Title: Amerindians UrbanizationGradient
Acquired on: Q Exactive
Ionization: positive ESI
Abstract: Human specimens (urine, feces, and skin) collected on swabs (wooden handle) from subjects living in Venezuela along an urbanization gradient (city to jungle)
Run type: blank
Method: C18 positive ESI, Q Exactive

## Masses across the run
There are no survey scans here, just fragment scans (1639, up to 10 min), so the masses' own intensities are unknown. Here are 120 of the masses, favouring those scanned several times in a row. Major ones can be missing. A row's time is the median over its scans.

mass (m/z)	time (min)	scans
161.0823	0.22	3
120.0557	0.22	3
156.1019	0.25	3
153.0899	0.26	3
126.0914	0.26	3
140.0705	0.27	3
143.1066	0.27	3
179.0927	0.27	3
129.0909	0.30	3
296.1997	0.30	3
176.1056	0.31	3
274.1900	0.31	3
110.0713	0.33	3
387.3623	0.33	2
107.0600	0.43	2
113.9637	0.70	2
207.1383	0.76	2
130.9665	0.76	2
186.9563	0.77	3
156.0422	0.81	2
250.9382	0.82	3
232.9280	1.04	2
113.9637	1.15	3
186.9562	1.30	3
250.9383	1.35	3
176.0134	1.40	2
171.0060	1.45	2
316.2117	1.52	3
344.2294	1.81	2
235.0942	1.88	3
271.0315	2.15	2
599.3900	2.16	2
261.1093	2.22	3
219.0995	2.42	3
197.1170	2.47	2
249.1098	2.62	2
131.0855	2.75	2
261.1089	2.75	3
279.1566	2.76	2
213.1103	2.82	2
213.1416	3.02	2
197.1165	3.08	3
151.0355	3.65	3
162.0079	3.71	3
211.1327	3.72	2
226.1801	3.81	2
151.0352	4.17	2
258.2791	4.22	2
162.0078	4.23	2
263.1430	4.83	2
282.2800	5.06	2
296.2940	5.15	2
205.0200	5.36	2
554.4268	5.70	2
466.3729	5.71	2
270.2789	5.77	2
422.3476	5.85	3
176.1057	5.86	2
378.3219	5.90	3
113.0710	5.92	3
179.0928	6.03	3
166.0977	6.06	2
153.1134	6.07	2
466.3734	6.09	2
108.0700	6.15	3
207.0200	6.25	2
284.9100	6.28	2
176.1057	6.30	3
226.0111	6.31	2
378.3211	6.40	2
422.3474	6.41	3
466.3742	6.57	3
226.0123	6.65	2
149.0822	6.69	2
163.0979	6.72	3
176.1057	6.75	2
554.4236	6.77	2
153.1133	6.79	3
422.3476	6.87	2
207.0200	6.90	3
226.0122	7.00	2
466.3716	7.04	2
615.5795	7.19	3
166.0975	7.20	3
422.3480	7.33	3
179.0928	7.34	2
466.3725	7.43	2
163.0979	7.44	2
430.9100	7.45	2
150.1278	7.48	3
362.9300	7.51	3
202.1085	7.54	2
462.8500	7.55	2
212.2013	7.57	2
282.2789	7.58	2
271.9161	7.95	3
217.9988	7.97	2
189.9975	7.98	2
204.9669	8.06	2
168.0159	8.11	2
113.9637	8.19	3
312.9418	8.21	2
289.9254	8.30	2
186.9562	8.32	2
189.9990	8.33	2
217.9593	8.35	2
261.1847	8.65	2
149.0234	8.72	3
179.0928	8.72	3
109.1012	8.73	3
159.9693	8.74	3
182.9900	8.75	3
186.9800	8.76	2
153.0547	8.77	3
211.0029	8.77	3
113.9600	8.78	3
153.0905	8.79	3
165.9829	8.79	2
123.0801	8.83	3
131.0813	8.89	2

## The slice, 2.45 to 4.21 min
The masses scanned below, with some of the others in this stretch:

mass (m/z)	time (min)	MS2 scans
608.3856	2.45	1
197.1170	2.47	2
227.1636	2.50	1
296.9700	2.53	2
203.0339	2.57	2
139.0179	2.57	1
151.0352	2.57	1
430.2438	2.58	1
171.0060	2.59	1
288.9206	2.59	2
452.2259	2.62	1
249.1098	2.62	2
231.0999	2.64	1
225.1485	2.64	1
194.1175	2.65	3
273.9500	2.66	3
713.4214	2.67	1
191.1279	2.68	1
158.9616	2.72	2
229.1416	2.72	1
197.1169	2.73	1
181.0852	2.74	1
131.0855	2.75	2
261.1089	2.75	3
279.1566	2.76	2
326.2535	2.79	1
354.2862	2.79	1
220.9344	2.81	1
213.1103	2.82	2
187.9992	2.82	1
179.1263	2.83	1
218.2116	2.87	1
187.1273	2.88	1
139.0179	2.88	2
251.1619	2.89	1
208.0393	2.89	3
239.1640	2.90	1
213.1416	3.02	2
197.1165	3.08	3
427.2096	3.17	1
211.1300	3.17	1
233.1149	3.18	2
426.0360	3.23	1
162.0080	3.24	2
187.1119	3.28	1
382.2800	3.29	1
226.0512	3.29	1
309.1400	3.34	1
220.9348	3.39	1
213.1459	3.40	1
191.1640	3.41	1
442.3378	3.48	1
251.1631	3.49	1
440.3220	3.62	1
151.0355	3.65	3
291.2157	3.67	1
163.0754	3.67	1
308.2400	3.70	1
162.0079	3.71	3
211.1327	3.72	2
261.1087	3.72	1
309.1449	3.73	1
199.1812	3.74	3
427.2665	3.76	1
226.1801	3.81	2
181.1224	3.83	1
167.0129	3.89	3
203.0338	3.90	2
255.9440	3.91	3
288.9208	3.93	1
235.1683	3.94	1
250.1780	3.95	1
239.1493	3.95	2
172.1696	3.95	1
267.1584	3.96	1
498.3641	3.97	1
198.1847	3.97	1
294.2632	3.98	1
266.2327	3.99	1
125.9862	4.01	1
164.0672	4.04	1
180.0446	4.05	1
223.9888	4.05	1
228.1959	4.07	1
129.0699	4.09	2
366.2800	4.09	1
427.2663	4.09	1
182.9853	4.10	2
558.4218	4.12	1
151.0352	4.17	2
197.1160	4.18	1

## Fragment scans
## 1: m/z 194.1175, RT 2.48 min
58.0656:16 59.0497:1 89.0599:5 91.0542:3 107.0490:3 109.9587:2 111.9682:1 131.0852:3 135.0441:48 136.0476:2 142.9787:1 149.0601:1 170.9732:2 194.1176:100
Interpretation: Tentatively (4-carboxyphenyl)methyl-trimethylazanium, C[N+](C)(C)Cc1ccc(C(=O)O)cc1 (C11H16NO2, [M]+).
Possible structures for C11H16NO2 [M]+ (probability): (4-carboxyphenyl)methyl-trimethylazanium, C[N+](C)(C)Cc1ccc(C(=O)O)cc1, p=55%; (3-carboxyphenyl)methyl-trimethylazanium, C[N+](C)(C)Cc1cccc(C(=O)O)c1, p=6%; something else, p=39%
Peak formulas, by exact mass: 58.0656 C3H8N+; 91.0542 C7H7+; 107.0490 C7H7O+; 131.0852 C10H11+; 135.0441 C8H7O2+; 194.1176 precursor

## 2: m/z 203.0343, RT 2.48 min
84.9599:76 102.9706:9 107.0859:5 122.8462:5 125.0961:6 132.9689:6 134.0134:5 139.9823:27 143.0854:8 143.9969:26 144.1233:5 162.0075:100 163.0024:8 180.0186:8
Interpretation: Likely calcium adduct ion: CaC5H11N2O4+.

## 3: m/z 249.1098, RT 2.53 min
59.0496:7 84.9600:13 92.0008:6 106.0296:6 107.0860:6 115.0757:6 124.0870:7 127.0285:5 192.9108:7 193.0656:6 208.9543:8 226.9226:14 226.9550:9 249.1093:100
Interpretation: The ion is C12H18NaO4+. Another ion of the same compound would help confirm this.

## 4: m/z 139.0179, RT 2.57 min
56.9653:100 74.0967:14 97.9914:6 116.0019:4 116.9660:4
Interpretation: Likely inorganic or metal-containing ion.

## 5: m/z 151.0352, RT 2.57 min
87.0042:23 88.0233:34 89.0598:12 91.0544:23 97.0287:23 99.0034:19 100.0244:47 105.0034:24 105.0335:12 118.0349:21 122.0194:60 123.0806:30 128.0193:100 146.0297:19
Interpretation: Likely magnesium adduct ion: MgC5H7N2O2+.

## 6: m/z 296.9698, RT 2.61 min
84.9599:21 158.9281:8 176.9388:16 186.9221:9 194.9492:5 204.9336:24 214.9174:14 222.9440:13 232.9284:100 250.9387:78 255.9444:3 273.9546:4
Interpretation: Likely inorganic or metal-containing ion.

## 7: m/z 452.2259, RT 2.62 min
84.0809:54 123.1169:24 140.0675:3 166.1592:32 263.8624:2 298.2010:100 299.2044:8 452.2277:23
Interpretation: Tentatively COC(=O)CCC(=O)OCCN1C(C)(C)CC(OC(=O)CCC(=O)OC)CC1(C)C (C21H35NO8, [M+Na]+).
Possible structures for C21H35NO8 [M+Na]+ (probability): COC(=O)CCC(=O)OCCN1C(C)(C)CC(OC(=O)CCC(=O)OC)CC1(C)C, p=52%; something else, p=48%
Peak formulas, by exact mass: 84.0809 C5H10N+; 123.1169 C9H15+; 166.1592 C11H20N+; 298.2010 C16H28NO4+; 452.2277 precursor

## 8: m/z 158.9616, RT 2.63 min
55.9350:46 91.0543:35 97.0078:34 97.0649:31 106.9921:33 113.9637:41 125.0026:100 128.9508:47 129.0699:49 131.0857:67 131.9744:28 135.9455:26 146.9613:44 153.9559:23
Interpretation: Likely salt cluster ion.

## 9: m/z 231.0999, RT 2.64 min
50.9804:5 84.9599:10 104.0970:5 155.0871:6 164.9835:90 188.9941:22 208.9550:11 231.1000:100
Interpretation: Likely inorganic or metal-containing ion.

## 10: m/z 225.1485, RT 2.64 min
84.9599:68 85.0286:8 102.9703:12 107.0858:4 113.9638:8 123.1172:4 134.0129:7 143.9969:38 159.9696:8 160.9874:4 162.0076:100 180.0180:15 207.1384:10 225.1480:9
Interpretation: Ion formula probably C13H21O3+. A better scan would help confirm this. Some main peaks are unassigned, so the spectrum may be mixed.

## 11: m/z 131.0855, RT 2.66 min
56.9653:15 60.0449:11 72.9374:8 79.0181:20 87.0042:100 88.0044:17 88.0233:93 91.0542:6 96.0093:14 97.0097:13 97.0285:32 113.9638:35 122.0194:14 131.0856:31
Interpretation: Ion formula probably C10H11+. Possibly formed in the source. Some main peaks are unassigned, so the spectrum may be mixed.

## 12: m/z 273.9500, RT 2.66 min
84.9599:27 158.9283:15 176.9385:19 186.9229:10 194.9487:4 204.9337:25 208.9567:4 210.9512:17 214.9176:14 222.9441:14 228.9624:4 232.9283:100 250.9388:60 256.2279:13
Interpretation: Likely inorganic or metal-containing ion.

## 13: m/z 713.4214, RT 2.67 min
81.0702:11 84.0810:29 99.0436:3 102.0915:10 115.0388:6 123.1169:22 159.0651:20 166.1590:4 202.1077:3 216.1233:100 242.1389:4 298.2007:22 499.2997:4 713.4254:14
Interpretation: Ion formula probably C36H61N2O12+.
Peak formulas, by exact mass: 81.0702 C6H9+; 84.0810 C5H10N+; 102.0915 C5H12NO+; 115.0388 C5H7O3+; 123.1169 C9H15+; 159.0651 C7H11O4+; 216.1233 C10H18NO4+; 298.2007 C16H28NO4+; 713.4254 precursor

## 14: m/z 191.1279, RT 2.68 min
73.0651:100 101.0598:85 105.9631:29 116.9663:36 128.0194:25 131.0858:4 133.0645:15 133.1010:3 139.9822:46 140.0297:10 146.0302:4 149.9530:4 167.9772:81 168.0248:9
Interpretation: Likely formula C9H18O4 ([M+H]+, ion C9H19O4+). Some main peaks are unassigned, so the spectrum may be mixed.

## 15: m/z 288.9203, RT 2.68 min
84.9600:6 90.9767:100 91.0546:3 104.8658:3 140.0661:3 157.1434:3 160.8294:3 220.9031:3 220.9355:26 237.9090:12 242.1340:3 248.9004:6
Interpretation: Likely inorganic or metal-containing ion.

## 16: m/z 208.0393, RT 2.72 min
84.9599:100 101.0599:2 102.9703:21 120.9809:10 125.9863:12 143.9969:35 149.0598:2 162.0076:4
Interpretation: Likely calcium adduct ion: CaC7H10N3O2+.

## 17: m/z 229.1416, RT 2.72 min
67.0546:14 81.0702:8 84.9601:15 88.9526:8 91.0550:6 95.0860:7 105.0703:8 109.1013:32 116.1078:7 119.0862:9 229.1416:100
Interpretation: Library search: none. No formula scored well. Fragments with one fitting formula: 109.1013 C8H13+.

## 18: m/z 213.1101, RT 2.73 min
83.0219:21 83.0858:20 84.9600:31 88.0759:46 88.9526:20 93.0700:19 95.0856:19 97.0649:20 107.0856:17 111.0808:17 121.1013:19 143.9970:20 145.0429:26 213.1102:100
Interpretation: Ion formula probably C9H18NaO4+. This spectrum alone may not be enough to confirm it.

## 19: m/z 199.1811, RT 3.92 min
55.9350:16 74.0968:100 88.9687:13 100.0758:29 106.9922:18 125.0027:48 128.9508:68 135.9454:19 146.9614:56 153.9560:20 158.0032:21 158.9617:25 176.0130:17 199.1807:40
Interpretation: Ion formula probably C11H23N2O+. A better scan would help confirm this. Some main peaks are unassigned, so the spectrum may be mixed.

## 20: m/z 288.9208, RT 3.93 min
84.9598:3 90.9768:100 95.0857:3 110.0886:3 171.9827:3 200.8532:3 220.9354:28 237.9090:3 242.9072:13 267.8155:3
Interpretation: Likely inorganic or metal-containing ion. A better scan would help confirm this.

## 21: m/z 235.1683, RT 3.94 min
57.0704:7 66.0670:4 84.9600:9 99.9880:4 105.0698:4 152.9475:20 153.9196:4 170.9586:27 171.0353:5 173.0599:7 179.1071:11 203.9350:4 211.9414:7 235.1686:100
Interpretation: Ion formula probably C15H23O2+.

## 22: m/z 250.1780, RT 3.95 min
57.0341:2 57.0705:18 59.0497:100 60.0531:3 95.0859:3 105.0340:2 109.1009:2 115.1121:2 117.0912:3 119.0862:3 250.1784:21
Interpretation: Ion formula probably C13H25NNaO2+. Another ion of the same compound would help confirm this.
Peak formulas, by exact mass: 57.0705 C4H9+; 59.0497 C3H7O+; 250.1784 precursor

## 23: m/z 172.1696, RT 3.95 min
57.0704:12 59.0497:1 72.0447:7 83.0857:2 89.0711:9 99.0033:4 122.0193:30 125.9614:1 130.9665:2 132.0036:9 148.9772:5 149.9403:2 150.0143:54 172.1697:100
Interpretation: Likely formula C10H21NO ([M+H]+, ion C10H22NO+).

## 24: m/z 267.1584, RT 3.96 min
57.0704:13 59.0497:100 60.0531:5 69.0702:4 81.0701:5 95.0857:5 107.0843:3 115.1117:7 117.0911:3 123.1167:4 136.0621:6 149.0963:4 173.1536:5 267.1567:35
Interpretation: Ion formula probably C15H23O4+. A better scan would help confirm this.
Peak formulas, by exact mass: 57.0704 C4H9+; 59.0497 C3H7O+; 81.0701 C6H9+; 95.0857 C7H11+; 115.1117 C7H15O+; 267.1567 precursor

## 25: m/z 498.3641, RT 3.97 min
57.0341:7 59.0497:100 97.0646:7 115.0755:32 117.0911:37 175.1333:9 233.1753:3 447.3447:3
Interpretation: Likely formula C24H48O9 ([M+NH4]+, ion C24H52NO9+). Class: Organooxygen compounds.
Peak formulas, by exact mass: 57.0341 C3H5O+; 59.0497 C3H7O+; 97.0646 C6H9O+; 115.0755 C6H11O2+; 117.0911 C6H13O2+; 175.1333 C9H19O3+

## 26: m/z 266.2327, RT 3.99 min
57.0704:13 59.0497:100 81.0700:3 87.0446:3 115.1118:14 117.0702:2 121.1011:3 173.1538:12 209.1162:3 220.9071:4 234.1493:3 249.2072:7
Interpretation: [M+NH4]+ of C13H28O4; a weak lead is Tri(propylene glycol) butyl ether, CCCCOCC(C)OCC(C)OCC(C)O or something close to it. Class: Organooxygen compounds.
Possible structures for C13H28O4 [M+NH4]+ (probability): Tri(propylene glycol) butyl ether, CCCCOCC(C)OCC(C)OCC(C)O, p=37%; 3-[3-(3-butoxypropoxy)propoxy]propan-1-ol, CCCCOCCCOCCCOCCCO, p=14%; something else, p=49%
Peak formulas, by exact mass: 57.0704 C4H9+; 59.0497 C3H7O+; 115.1118 C7H15O+; 173.1538 C10H21O2+; 249.2072 C13H29O4+

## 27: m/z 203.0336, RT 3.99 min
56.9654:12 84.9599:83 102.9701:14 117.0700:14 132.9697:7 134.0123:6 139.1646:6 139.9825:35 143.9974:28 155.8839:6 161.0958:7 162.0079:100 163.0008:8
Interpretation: Likely calcium adduct ion: CaC5H11N2O4+.

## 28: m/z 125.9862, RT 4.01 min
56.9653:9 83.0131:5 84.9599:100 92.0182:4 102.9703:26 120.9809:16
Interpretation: Likely calcium adduct ion: CaC3H4NO2+.

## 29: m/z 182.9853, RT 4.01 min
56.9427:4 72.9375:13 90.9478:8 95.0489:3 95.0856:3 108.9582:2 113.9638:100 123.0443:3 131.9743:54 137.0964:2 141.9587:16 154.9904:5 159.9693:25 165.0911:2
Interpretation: Likely inorganic or metal-containing ion.

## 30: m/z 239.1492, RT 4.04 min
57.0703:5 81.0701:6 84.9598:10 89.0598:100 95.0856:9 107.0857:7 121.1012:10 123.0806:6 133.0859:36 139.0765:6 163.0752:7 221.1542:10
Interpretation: Likely pentaethylene glycol, OCCOCCOCCOCCOCCO (C10H22O6, [M+H]+). Class: Organooxygen compounds.
Possible structures for C10H22O6 [M+H]+ (probability): pentaethylene glycol, OCCOCCOCCOCCOCCO, p=77%; something else, p=23%
Peak formulas, by exact mass: 57.0703 C4H9+; 81.0701 C6H9+; 89.0598 C4H9O2+ from *CCOCCO; 95.0856 C7H11+; 107.0857 C8H11+; 121.1012 C9H13+; 123.0806 C8H11O+; 133.0859 C6H13O3+ from *CCOCCOCCO; 139.0765 C8H11O2+

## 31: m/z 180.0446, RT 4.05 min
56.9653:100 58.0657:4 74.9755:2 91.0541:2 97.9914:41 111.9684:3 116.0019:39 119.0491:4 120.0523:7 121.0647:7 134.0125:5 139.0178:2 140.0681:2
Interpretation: Likely calcium adduct ion: CaC6H10N3O+.

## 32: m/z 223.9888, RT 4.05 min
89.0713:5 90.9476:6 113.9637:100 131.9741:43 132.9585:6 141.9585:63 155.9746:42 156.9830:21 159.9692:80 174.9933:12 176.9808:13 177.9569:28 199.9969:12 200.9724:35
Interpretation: Likely inorganic or metal-containing ion.

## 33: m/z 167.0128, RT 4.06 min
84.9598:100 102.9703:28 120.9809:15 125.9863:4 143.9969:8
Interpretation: Likely inorganic or metal-containing ion.

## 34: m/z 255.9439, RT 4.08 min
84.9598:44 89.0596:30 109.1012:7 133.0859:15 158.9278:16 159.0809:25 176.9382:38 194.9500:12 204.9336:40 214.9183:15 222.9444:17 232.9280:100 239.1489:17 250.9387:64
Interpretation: Likely inorganic or metal-containing ion.

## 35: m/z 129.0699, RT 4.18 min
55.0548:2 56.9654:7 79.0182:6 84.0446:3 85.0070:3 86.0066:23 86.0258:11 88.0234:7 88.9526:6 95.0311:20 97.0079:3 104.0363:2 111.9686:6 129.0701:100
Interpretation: Ion formula probably C10H9+.

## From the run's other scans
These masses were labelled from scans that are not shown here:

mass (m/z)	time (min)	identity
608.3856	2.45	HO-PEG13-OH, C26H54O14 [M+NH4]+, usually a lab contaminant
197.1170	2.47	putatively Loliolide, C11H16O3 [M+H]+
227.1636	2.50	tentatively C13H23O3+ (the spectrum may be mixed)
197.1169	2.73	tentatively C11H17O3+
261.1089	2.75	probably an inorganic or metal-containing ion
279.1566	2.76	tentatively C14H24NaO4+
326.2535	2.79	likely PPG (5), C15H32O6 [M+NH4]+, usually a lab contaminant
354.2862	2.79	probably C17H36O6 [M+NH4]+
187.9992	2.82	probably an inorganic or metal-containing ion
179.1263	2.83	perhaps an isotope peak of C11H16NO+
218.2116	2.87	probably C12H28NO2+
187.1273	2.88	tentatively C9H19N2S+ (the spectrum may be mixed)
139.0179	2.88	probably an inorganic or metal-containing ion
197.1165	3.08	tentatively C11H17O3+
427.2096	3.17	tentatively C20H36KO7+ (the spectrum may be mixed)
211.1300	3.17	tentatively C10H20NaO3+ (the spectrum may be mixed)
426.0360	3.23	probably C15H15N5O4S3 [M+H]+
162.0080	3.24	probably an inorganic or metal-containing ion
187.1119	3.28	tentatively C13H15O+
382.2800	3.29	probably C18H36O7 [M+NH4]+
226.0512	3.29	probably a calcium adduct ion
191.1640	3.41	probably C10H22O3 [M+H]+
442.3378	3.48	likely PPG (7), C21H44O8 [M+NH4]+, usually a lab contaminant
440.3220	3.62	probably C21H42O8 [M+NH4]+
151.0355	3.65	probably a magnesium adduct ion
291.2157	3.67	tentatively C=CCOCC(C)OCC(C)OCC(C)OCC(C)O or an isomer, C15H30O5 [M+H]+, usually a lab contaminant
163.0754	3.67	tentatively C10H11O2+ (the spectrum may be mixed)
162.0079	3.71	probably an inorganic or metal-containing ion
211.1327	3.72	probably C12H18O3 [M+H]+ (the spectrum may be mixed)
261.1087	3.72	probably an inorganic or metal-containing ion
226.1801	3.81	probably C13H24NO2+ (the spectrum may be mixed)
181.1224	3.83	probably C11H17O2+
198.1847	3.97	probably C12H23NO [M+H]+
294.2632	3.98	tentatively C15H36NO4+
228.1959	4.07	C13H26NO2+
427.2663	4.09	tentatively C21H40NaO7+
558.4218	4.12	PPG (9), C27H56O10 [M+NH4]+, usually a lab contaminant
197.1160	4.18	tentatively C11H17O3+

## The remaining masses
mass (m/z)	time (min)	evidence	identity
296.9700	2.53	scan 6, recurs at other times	probably an inorganic or metal-containing ion (perhaps background, or a peak's tail)
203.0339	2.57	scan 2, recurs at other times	probably a calcium adduct ion (perhaps background, or a peak's tail)
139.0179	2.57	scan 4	probably an inorganic or metal-containing ion
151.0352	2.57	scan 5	probably a magnesium adduct ion
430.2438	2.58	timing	probably [M+H]+ of the molecule that gives 452.2259 (C21H35NO8), usually a lab contaminant
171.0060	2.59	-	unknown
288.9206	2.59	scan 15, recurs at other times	probably an inorganic or metal-containing ion (perhaps background, or a peak's tail)
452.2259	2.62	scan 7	tentatively COC(=O)CCC(=O)OCCN1C(C)(C)CC(OC(=O)CCC(=O)OC)CC1(C)C, C21H35NO8 [M+Na]+, usually a lab contaminant
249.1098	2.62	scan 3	probably C12H18NaO4+
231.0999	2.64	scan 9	probably an inorganic or metal-containing ion
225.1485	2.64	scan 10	tentatively C13H21O3+ (the spectrum may be mixed)
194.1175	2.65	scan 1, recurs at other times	tentatively (4-carboxyphenyl)methyl-trimethylazanium, C11H16NO2 [M]+, usually a lab contaminant (perhaps background, or a peak's tail)
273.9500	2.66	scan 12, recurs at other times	probably an inorganic or metal-containing ion (perhaps background, or a peak's tail)
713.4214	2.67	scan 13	tentatively C36H61N2O12+
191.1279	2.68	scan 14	probably C9H18O4 [M+H]+ (the spectrum may be mixed)
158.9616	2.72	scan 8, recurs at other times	probably a salt cluster ion (perhaps background, or a peak's tail)
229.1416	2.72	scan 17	unknown
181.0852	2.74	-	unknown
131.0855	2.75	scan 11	tentatively C10H11+ (the spectrum may be mixed)
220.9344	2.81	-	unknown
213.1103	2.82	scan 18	tentatively C9H18NaO4+
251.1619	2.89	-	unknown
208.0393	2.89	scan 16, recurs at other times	probably a calcium adduct ion (perhaps background, or a peak's tail)
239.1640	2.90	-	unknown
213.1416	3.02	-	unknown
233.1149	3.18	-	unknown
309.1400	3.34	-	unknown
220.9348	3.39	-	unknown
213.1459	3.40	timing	probably [M+Na]+ of the molecule that gives 191.1640 (C10H22O3)
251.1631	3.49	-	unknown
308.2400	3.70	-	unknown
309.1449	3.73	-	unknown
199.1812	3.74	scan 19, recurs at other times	tentatively C11H23N2O+ (the spectrum may be mixed) (perhaps background, or a peak's tail)
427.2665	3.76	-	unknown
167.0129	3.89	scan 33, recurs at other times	probably an inorganic or metal-containing ion (perhaps background, or a peak's tail)
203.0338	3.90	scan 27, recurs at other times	probably a calcium adduct ion (perhaps background, or a peak's tail)
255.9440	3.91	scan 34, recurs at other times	probably an inorganic or metal-containing ion (perhaps background, or a peak's tail)
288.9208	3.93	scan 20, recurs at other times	probably an inorganic or metal-containing ion (perhaps background, or a peak's tail)
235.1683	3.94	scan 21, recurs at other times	tentatively C15H23O2+ (perhaps background, or a peak's tail)
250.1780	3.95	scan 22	tentatively C13H25NNaO2+
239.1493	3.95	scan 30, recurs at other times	likely pentaethylene glycol, C10H22O6 [M+H]+, usually a lab contaminant (perhaps background, or a peak's tail)
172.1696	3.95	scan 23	probably C10H21NO [M+H]+
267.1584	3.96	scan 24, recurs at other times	tentatively C15H23O4+ (perhaps background, or a peak's tail)
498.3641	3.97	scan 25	probably C24H48O9 [M+NH4]+
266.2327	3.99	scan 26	tentatively Tri(propylene glycol) butyl ether or an isomer, C13H28O4 [M+NH4]+, usually a lab contaminant
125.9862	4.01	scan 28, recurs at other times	probably a calcium adduct ion (perhaps background, or a peak's tail)
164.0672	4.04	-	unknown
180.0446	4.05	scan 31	probably a calcium adduct ion
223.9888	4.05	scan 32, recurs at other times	probably an inorganic or metal-containing ion (perhaps background, or a peak's tail)
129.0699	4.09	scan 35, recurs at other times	tentatively C10H9+ (perhaps background, or a peak's tail)
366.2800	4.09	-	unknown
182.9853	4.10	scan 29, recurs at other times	probably an inorganic or metal-containing ion (perhaps background, or a peak's tail)
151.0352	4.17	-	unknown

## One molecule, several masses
- At 2.62 min, 2 masses probably come from one molecule, tentatively COC(=O)CCC(=O)OCCN1C(C)(C)CC(OC(=O)CCC(=O)OC)CC1(C)C (C21H35NO8), usually a lab contaminant: 452.2259 [M+Na]+ and 430.2438 [M+H]+.
- At 3.41 min, 2 masses probably come from one molecule, C10H22O3: 191.1640 [M+H]+ and 213.1459 [M+Na]+.